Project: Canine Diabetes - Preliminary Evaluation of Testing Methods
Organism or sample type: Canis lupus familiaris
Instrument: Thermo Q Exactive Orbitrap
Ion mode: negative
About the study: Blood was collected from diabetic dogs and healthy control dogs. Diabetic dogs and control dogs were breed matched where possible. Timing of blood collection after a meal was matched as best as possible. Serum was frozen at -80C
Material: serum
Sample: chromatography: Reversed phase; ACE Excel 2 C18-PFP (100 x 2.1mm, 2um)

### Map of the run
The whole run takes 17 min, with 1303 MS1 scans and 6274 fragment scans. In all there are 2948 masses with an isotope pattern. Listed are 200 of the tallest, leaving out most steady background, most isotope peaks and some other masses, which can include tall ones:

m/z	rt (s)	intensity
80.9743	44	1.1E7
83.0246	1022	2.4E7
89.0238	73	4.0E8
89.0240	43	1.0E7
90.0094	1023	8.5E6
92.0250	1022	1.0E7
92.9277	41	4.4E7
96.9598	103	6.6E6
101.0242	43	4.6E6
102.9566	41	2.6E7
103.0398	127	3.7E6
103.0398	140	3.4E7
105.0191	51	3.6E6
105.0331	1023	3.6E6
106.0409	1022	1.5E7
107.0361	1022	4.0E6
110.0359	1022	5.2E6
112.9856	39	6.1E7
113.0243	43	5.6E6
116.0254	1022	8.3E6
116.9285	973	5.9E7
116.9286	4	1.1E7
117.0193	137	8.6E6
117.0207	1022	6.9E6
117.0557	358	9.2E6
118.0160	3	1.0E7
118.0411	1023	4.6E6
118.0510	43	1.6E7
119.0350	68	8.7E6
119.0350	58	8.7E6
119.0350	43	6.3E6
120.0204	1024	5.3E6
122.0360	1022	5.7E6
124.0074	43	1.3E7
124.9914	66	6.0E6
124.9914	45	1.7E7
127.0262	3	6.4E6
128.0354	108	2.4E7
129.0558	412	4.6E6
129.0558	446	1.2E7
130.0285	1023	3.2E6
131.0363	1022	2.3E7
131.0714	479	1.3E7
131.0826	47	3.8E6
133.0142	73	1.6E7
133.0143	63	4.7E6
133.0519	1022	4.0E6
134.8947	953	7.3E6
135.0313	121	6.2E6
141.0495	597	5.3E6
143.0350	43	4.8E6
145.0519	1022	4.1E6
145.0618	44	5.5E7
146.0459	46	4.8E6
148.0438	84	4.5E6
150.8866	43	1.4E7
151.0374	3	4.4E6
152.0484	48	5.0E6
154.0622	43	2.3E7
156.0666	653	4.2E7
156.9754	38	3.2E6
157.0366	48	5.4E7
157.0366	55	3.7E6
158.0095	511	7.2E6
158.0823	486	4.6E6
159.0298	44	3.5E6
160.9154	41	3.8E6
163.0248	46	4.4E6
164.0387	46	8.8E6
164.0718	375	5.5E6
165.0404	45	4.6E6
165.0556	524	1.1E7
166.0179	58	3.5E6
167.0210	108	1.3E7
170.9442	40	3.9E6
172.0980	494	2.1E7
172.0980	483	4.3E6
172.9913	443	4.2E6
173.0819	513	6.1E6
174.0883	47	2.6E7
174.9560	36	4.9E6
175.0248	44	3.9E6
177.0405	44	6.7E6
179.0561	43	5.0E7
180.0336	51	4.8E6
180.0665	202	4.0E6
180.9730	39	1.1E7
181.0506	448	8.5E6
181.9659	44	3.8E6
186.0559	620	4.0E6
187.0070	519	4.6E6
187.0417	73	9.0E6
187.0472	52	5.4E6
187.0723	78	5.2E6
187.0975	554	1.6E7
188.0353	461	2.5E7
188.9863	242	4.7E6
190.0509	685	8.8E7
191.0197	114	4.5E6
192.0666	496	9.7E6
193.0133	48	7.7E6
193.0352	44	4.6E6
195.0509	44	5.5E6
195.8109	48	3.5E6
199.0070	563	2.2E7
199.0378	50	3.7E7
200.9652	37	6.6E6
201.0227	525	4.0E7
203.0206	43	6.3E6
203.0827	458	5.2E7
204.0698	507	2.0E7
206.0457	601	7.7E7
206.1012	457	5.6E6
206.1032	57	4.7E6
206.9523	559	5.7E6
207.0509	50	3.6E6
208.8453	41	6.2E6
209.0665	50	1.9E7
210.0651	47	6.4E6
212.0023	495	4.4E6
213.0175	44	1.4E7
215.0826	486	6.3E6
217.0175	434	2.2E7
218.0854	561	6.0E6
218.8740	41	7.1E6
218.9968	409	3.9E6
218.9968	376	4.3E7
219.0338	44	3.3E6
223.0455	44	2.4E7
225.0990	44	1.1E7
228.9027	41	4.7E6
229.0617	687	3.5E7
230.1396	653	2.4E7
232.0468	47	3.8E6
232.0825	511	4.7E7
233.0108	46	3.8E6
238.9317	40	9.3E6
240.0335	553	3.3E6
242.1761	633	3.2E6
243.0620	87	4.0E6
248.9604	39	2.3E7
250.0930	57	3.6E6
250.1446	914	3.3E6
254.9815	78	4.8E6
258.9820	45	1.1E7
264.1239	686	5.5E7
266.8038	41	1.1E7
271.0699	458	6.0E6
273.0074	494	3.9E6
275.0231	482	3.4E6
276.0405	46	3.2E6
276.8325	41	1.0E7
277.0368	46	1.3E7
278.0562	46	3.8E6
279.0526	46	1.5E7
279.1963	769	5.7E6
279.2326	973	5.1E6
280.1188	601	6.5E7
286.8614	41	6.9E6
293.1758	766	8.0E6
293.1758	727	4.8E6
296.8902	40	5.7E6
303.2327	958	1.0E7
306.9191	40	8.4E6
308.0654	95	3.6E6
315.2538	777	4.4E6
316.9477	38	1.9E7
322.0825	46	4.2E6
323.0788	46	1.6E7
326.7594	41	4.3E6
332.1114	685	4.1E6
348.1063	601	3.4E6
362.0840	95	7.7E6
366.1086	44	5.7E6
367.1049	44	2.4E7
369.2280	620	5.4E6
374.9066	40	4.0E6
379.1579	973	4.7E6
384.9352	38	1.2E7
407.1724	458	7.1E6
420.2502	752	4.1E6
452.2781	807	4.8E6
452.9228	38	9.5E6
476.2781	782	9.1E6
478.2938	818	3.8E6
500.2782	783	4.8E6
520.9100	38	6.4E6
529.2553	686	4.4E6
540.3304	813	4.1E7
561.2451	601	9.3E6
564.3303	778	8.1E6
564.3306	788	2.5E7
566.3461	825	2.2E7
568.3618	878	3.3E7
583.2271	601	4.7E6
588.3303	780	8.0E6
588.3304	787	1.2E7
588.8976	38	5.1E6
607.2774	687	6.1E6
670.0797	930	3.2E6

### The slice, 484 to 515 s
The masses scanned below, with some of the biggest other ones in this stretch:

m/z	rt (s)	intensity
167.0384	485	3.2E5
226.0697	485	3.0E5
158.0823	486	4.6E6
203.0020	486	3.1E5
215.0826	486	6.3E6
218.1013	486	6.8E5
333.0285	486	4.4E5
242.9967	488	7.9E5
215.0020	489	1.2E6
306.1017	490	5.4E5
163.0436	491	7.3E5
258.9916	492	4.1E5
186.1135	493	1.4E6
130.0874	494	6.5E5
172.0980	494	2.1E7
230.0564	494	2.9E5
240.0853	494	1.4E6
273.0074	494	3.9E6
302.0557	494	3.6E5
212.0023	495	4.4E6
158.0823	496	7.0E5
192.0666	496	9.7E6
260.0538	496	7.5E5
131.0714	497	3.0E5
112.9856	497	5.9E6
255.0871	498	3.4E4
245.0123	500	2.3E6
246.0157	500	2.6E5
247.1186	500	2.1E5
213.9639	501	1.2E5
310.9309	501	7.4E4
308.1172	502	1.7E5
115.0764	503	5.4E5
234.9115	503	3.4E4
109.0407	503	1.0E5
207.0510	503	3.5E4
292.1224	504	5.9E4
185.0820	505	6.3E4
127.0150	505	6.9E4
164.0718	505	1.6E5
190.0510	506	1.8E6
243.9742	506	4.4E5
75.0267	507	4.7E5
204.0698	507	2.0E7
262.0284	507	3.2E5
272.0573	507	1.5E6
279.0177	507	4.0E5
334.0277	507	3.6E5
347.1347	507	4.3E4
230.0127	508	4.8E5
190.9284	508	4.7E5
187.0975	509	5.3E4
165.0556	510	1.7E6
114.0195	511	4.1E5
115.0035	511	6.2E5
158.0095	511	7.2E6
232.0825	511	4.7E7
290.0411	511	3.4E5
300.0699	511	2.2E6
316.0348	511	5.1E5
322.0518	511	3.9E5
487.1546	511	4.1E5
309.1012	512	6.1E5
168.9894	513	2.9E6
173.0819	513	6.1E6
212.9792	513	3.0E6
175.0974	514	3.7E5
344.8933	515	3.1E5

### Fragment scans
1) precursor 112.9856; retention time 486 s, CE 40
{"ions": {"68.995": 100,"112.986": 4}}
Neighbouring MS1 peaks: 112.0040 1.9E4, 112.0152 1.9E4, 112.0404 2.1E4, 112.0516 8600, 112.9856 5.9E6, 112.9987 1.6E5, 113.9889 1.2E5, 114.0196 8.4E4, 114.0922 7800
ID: Likely Trifluoroacetic acid, O=C(O)C(F)(F)F (C2HF3O2, [M-H]-). Estimated probability 0.81.
Fragment ions:
  68.995 CF3-
  112.986 C2F3O2- precursor
Possible structures for C2HF3O2 [M-H]- (probability):
  Trifluoroacetic acid, O=C(O)C(F)(F)F: 0.81
  other: 0.19

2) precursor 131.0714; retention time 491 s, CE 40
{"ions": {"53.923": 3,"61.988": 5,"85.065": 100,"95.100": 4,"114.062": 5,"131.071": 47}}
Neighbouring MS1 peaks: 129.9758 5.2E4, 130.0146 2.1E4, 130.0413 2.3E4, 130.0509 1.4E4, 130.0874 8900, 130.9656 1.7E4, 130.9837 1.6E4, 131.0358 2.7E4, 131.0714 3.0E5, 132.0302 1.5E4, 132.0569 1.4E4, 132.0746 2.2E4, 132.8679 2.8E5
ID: The ion is C6H11O3-. Estimated probability 1.00.
Fragment ions:
  85.065 C5H9O-
  131.071 C6H11O3- precursor

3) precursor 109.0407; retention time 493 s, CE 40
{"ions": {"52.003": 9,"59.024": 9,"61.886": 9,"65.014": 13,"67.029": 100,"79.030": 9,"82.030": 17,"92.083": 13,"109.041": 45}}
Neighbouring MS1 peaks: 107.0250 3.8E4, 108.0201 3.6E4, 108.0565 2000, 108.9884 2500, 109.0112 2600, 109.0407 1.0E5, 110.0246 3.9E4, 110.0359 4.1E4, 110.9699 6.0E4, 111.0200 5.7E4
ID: Likely formula C5H6N2O ([M-H]-, ion C5H5N2O-). Estimated probability 0.96.
Fragment ions:
  65.014 C3HN2-
  67.029 C3H3N2-
  79.030 C4H3N2-
  82.030 C4H4NO-
  109.041 C5H5N2O- precursor
Possible structures for C5H6N2O [M-H]- (probability):
  N-[(Z)-2-cyanoethenyl]acetamide, CC(=O)NC=CC#N: 0.43
  N-(1-cyanoethenyl)acetamide, C=C(C#N)NC(C)=O: 0.08
  other: 0.49

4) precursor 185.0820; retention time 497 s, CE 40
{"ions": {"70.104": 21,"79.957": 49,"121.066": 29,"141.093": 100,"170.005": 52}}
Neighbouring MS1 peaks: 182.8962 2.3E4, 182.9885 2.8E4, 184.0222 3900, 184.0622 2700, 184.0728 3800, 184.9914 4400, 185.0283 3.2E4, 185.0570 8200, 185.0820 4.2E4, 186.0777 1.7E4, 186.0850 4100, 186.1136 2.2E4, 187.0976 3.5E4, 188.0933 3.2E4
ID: Precursor loses CO2 to 141.093. Formula: undetermined. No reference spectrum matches. The spectrum may be mixed.

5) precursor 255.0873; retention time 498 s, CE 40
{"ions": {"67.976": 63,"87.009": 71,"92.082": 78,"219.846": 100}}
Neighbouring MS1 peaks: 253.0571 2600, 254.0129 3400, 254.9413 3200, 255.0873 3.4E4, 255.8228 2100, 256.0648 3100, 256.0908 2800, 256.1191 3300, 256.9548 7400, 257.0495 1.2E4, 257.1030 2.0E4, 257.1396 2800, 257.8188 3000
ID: The ion is C12H15O6-. A better scan would help confirm this. Much of the strong signal is not assigned to this ion.

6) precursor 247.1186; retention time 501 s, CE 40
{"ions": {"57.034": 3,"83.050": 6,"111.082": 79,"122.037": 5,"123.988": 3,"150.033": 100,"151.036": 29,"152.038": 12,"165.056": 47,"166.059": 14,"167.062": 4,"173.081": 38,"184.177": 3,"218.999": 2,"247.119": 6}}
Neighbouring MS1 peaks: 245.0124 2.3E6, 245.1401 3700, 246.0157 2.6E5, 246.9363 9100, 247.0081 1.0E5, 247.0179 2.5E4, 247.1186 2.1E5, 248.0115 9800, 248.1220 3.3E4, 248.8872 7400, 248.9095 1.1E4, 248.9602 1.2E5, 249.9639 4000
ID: Best ion formula, uncertain: C11H19O6-. Estimated probability 0.80.
Fragment ions:
  83.050 C5H7O-
  111.082 C7H11O-
  150.033 C8H6O3-•
  165.056 C9H9O3-
  173.081 C8H13O4-
  247.119 C11H19O6- precursor

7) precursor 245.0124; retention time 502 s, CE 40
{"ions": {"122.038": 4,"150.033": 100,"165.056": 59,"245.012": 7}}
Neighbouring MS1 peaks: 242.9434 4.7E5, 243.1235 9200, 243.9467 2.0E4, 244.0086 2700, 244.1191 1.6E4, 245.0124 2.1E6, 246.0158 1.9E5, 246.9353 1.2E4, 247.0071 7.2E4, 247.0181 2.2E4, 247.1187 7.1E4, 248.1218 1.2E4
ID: Likely formula C9H10O6S ([M-H]-, ion C9H9O6S-). Estimated probability 0.98.
Fragment ions:
  150.033 C8H6O3-•
  165.056 C9H9O3-
  245.012 C9H9O6S- precursor
Possible structures for C9H10O6S [M-H]- (probability):
  COc1cc(C(C)=O)ccc1OS(=O)(=O)O (in silico): 0.13
  Paeonol sulfate, COc1ccc(C(C)=O)c(OS(=O)(=O)O)c1: 0.05
  other: 0.82

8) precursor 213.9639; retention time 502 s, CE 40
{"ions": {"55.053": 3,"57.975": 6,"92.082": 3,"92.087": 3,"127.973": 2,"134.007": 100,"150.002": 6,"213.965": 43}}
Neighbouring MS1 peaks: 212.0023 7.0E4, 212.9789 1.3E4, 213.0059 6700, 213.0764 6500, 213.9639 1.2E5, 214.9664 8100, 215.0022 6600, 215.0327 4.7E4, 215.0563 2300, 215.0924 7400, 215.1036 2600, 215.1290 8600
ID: Likely formula C7H5NO3S2 ([M-H]-, ion C7H4NO3S2-). Estimated probability 0.99.
Fragment ions:
  57.975 CNS-
  134.007 C7H4NS-
  150.002 C7H4NOS-
  213.965 C7H4NO3S2- precursor
Possible structures for C7H5NO3S2 [M-H]- (probability):
  2-Benzothiazolesulfonic acid, O=S(=O)(O)c1nc2ccccc2s1: 0.50
  other: 0.50

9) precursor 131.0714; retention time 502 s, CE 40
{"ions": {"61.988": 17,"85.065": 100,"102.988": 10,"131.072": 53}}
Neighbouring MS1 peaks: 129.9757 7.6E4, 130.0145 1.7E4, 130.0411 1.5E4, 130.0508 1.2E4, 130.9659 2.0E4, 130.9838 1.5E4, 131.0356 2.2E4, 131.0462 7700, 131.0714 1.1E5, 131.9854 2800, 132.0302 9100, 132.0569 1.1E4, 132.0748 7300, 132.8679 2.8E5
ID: The ion is C6H11O3-. Estimated probability 1.00.
Fragment ions:
  85.065 C5H9O-
  131.072 C6H11O3- precursor

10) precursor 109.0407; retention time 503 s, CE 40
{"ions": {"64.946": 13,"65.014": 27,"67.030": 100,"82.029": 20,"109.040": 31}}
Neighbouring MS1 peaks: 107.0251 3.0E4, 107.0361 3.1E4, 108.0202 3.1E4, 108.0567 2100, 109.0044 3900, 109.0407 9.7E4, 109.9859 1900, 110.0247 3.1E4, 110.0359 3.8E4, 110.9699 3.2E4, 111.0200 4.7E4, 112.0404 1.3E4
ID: Likely formula C5H6N2O ([M-H]-, ion C5H5N2O-). Estimated probability 0.97.
Fragment ions:
  65.014 C3HN2-
  67.030 C3H3N2-
  82.029 C4H4NO-
  109.040 C5H5N2O- precursor
Possible structures for C5H6N2O [M-H]- (probability):
  N-[(Z)-2-cyanoethenyl]acetamide, CC(=O)NC=CC#N: 0.43
  N-(1-cyanoethenyl)acetamide, C=C(C#N)NC(C)=O: 0.08
  other: 0.49

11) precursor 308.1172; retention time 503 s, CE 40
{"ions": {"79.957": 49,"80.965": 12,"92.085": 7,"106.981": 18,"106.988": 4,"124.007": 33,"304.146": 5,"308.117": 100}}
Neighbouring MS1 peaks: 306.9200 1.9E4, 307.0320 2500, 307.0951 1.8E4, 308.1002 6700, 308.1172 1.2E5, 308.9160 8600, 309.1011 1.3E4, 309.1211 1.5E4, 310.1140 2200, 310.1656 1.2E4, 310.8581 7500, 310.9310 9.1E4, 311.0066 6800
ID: Best ion formula, uncertain: C12H22NO6S-. Estimated probability 0.60.
Fragment ions:
  80.965 HO3S-
  106.981 C2H3O3S-
  124.007 C2H6NO3S-
  308.117 C12H22NO6S- precursor

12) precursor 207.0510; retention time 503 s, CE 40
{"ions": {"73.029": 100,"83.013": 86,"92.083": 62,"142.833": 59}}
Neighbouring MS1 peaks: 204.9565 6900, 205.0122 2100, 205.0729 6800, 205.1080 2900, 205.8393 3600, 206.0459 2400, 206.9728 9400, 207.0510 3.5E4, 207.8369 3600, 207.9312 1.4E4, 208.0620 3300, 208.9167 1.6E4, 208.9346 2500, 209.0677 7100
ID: The ion is C7H11O7-. Estimated probability 0.97.
Fragment ions:
  73.029 C3H5O2-
  83.013 C4H3O2-

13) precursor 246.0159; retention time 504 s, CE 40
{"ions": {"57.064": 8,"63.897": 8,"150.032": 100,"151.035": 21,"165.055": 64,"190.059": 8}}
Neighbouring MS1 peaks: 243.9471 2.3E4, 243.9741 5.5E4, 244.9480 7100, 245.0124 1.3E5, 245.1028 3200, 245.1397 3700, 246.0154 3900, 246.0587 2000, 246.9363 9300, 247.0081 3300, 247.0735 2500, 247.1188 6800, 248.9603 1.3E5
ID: Likely formula C9H10O6S ([M-H]-, ion C9H9O6S-). The selected precursor is its M+1 isotope peak. Estimated probability 0.91.

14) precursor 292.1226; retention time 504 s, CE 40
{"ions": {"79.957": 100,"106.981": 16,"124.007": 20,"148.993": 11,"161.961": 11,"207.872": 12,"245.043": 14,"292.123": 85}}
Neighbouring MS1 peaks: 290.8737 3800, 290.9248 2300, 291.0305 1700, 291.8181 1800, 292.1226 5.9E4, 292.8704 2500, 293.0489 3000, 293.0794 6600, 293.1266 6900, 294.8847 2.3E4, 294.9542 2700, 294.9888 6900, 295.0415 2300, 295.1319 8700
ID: Likely formula C12H23NO5S ([M-H]-, ion C12H22NO5S-). Estimated probability 0.78.
Fragment ions:
  106.981 C2H3O3S-
  124.007 C2H6NO3S-
  292.123 C12H22NO5S- precursor

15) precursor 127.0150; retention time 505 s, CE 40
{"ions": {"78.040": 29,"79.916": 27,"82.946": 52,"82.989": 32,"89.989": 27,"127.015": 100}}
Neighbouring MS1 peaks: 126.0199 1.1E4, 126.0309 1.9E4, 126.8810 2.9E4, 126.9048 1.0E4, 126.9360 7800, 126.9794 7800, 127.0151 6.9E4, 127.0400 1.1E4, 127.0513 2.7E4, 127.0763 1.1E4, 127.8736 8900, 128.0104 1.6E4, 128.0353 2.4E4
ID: Best ion formula, uncertain: C4H3N2O3-. The spectrum may be mixed.

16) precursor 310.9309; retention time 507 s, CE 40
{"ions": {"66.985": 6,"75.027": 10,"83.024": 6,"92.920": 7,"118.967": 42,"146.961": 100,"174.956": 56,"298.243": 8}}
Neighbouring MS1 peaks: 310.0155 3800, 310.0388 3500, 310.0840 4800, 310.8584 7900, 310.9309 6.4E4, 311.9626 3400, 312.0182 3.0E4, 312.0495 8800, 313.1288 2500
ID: Likely inorganic or metal-containing ion. A better scan would help confirm this. Estimated probability 0.78.

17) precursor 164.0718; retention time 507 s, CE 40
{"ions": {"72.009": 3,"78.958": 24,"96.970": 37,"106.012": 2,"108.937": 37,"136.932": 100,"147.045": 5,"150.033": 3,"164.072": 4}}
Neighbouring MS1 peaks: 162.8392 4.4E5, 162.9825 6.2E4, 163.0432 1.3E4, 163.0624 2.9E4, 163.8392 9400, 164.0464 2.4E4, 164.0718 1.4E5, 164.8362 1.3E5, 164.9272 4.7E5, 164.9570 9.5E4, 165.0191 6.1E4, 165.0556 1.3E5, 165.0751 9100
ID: The ion is C9H10NO2-. Much of the strong signal is not assigned to this ion. The spectrum may be mixed.

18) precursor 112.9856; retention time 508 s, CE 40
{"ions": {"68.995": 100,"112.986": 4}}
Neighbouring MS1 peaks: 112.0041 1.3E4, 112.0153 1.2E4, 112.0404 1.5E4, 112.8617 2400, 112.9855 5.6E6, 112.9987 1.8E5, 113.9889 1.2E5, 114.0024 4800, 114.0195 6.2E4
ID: Likely Trifluoroacetic acid, O=C(O)C(F)(F)F (C2HF3O2, [M-H]-). Estimated probability 0.81.
Fragment ions:
  68.995 CF3-
  112.986 C2F3O2- precursor
Possible structures for C2HF3O2 [M-H]- (probability):
  Trifluoroacetic acid, O=C(O)C(F)(F)F: 0.81
  other: 0.19

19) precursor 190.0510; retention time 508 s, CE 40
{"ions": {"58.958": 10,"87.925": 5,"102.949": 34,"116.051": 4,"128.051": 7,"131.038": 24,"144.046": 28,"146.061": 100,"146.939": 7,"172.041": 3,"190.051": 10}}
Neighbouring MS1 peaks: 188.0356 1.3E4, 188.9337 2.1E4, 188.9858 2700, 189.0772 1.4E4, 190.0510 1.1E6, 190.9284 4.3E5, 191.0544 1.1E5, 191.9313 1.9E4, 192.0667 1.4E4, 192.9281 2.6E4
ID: The ion is C10H8NO3-. Estimated probability 1.00.
Fragment ions:
  128.051 C9H6N-
  131.038 C8H5NO-•
  144.046 C9H6NO-
  146.061 C9H8NO-
  190.051 C10H8NO3- precursor

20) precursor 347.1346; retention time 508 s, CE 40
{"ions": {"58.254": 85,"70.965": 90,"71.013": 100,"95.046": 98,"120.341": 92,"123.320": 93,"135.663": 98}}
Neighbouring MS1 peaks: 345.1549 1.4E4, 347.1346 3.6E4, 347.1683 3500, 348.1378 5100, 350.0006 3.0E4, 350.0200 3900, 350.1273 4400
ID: Best ion formula, uncertain: C15H23O9-. Much of the strong signal is not assigned to this ion.

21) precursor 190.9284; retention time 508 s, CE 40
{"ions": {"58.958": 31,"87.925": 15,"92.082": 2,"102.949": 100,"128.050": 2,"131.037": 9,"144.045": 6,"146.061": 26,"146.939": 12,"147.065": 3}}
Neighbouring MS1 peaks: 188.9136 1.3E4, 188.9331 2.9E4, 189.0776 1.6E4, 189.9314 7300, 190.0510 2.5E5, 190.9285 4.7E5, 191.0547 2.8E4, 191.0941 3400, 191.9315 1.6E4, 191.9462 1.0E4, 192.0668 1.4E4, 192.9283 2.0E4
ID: Likely inorganic or metal-containing ion. Estimated probability 0.80.

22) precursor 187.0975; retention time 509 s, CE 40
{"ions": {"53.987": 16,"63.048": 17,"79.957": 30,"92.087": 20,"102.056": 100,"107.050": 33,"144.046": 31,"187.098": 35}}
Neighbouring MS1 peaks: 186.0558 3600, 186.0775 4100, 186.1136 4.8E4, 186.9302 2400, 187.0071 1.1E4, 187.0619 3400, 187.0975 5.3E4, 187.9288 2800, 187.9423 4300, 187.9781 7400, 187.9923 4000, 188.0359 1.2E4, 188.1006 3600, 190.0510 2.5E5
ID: Best ion formula, uncertain: C9H15O4-. Much of the strong signal is not assigned to this ion.

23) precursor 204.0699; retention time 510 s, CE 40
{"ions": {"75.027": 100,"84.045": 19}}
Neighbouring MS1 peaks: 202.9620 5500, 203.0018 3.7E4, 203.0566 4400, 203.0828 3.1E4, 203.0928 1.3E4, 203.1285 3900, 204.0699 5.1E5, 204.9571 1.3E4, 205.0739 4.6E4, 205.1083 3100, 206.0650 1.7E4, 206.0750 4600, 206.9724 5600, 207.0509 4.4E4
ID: The ion is C8H14NO3S-. Estimated probability 1.00.
Fragment ions:
  75.027 C3H7S-
  84.045 C4H6NO-

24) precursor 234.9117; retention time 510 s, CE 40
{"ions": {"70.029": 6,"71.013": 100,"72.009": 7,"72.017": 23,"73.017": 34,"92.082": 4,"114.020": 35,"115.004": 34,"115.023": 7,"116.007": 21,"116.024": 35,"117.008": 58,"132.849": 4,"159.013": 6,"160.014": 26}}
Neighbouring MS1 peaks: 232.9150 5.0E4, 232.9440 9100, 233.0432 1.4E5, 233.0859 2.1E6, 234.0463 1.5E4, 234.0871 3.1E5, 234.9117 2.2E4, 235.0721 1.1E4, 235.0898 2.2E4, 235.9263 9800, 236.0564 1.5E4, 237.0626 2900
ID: Formula: undetermined. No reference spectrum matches. The spectrum may be mixed.

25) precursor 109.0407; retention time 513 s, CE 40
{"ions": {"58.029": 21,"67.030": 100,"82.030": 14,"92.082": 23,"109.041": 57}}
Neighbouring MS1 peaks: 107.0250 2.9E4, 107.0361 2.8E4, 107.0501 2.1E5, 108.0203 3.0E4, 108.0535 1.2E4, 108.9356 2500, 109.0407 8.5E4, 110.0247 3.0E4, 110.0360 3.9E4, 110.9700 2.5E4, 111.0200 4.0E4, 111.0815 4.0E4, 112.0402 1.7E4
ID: Likely formula C5H6N2O ([M-H]-, ion C5H5N2O-). Estimated probability 0.99.
Fragment ions:
  67.030 C3H3N2-
  82.030 C4H4NO-
  109.041 C5H5N2O- precursor
Possible structures for C5H6N2O [M-H]- (probability):
  N-[(Z)-2-cyanoethenyl]acetamide, CC(=O)NC=CC#N: 0.43
  N-(1-cyanoethenyl)acetamide, C=C(C#N)NC(C)=O: 0.08
  other: 0.49

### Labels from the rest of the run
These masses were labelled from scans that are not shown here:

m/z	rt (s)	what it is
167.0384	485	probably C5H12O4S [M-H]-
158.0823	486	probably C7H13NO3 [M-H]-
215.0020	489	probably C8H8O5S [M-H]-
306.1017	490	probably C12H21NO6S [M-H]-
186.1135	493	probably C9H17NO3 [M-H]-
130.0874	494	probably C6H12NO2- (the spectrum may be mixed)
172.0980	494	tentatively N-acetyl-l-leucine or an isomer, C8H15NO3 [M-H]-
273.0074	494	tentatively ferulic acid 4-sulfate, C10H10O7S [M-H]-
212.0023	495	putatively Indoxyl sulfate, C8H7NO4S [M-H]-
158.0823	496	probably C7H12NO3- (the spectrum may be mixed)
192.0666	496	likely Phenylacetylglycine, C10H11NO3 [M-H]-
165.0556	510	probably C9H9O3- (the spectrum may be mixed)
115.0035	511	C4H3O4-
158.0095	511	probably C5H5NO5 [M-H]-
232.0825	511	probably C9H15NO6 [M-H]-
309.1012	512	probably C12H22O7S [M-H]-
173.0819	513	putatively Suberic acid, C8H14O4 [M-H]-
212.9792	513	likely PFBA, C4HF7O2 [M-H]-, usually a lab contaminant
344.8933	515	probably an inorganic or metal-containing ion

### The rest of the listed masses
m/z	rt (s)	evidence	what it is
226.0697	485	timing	probably [M-H+HCOONa]- of the molecule that gives 158.0823 (C7H13NO3)
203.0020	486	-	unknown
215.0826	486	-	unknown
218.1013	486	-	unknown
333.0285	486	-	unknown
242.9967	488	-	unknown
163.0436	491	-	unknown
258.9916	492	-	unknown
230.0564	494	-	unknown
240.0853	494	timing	probably [M-H+HCOONa]- of the molecule that gives 172.0980 (tentatively N-acetyl-l-leucine or an isomer)
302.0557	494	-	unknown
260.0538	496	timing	probably [M-H+HCOONa]- of the molecule that gives 192.0666 (likely Phenylacetylglycine)
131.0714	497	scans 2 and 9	C6H11O3-
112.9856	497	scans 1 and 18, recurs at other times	likely Trifluoroacetic acid, C2HF3O2 [M-H]-, usually a lab contaminant (perhaps background, or a peak's tail)
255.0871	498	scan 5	probably C12H15O6- (the spectrum may be mixed)
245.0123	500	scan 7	probably C9H10O6S [M-H]-
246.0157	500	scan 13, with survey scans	probably an isotope peak of 245.0123
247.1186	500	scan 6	tentatively C11H19O6-
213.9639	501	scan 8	probably C7H5NO3S2 [M-H]-
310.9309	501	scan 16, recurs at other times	probably an inorganic or metal-containing ion (perhaps background, or a peak's tail)
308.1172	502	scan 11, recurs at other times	tentatively C12H22NO6S- (perhaps background, or a peak's tail)
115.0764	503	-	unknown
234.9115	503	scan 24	unknown
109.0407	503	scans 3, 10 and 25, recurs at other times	probably C5H6N2O [M-H]- (perhaps background, or a peak's tail)
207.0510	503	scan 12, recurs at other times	C7H11O7- (perhaps background, or a peak's tail)
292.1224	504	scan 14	probably C12H23NO5S [M-H]-
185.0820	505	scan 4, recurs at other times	unknown (perhaps background, or a peak's tail)
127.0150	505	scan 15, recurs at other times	tentatively C4H3N2O3- (the spectrum may be mixed) (perhaps background, or a peak's tail)
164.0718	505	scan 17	probably C9H10NO2- (the spectrum may be mixed)
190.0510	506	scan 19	C10H8NO3-
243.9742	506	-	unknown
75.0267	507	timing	probably an in-source fragment of the molecule that gives 204.0698 (C8H14NO3S-)
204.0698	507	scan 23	C8H14NO3S-
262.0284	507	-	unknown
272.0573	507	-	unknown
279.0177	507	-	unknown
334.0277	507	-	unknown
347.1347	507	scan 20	tentatively C15H23O9- (the spectrum may be mixed)
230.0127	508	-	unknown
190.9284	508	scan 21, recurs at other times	probably an inorganic or metal-containing ion (perhaps background, or a peak's tail)
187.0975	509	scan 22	tentatively C9H15O4- (the spectrum may be mixed)
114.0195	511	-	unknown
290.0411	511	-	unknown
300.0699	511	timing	probably [M-H+HCOONa]- of the molecule that gives 232.0825 (C9H15NO6)
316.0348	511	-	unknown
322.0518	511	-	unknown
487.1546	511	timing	probably [2M+Na-2H]- of the molecule that gives 232.0825 (C9H15NO6)
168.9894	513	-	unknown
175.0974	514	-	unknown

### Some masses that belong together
- At 486 s, 2 masses probably come from one molecule, C7H13NO3: 158.0823 [M-H]- and 226.0697 [M-H+HCOONa]-.
- At 494 s, 2 masses probably come from one molecule, tentatively N-acetyl-l-leucine or an isomer (C8H15NO3): 172.0980 [M-H]- and 240.0853 [M-H+HCOONa]-.
- At 496 s, 2 masses probably come from one molecule, likely Phenylacetylglycine (C10H11NO3): 192.0666 [M-H]- and 260.0538 [M-H+HCOONa]-.
- At 511 s, 3 masses probably come from one molecule, C9H15NO6: 232.0825 [M-H]-, 300.0699 [M-H+HCOONa]- and 487.1546 [2M+Na-2H]-.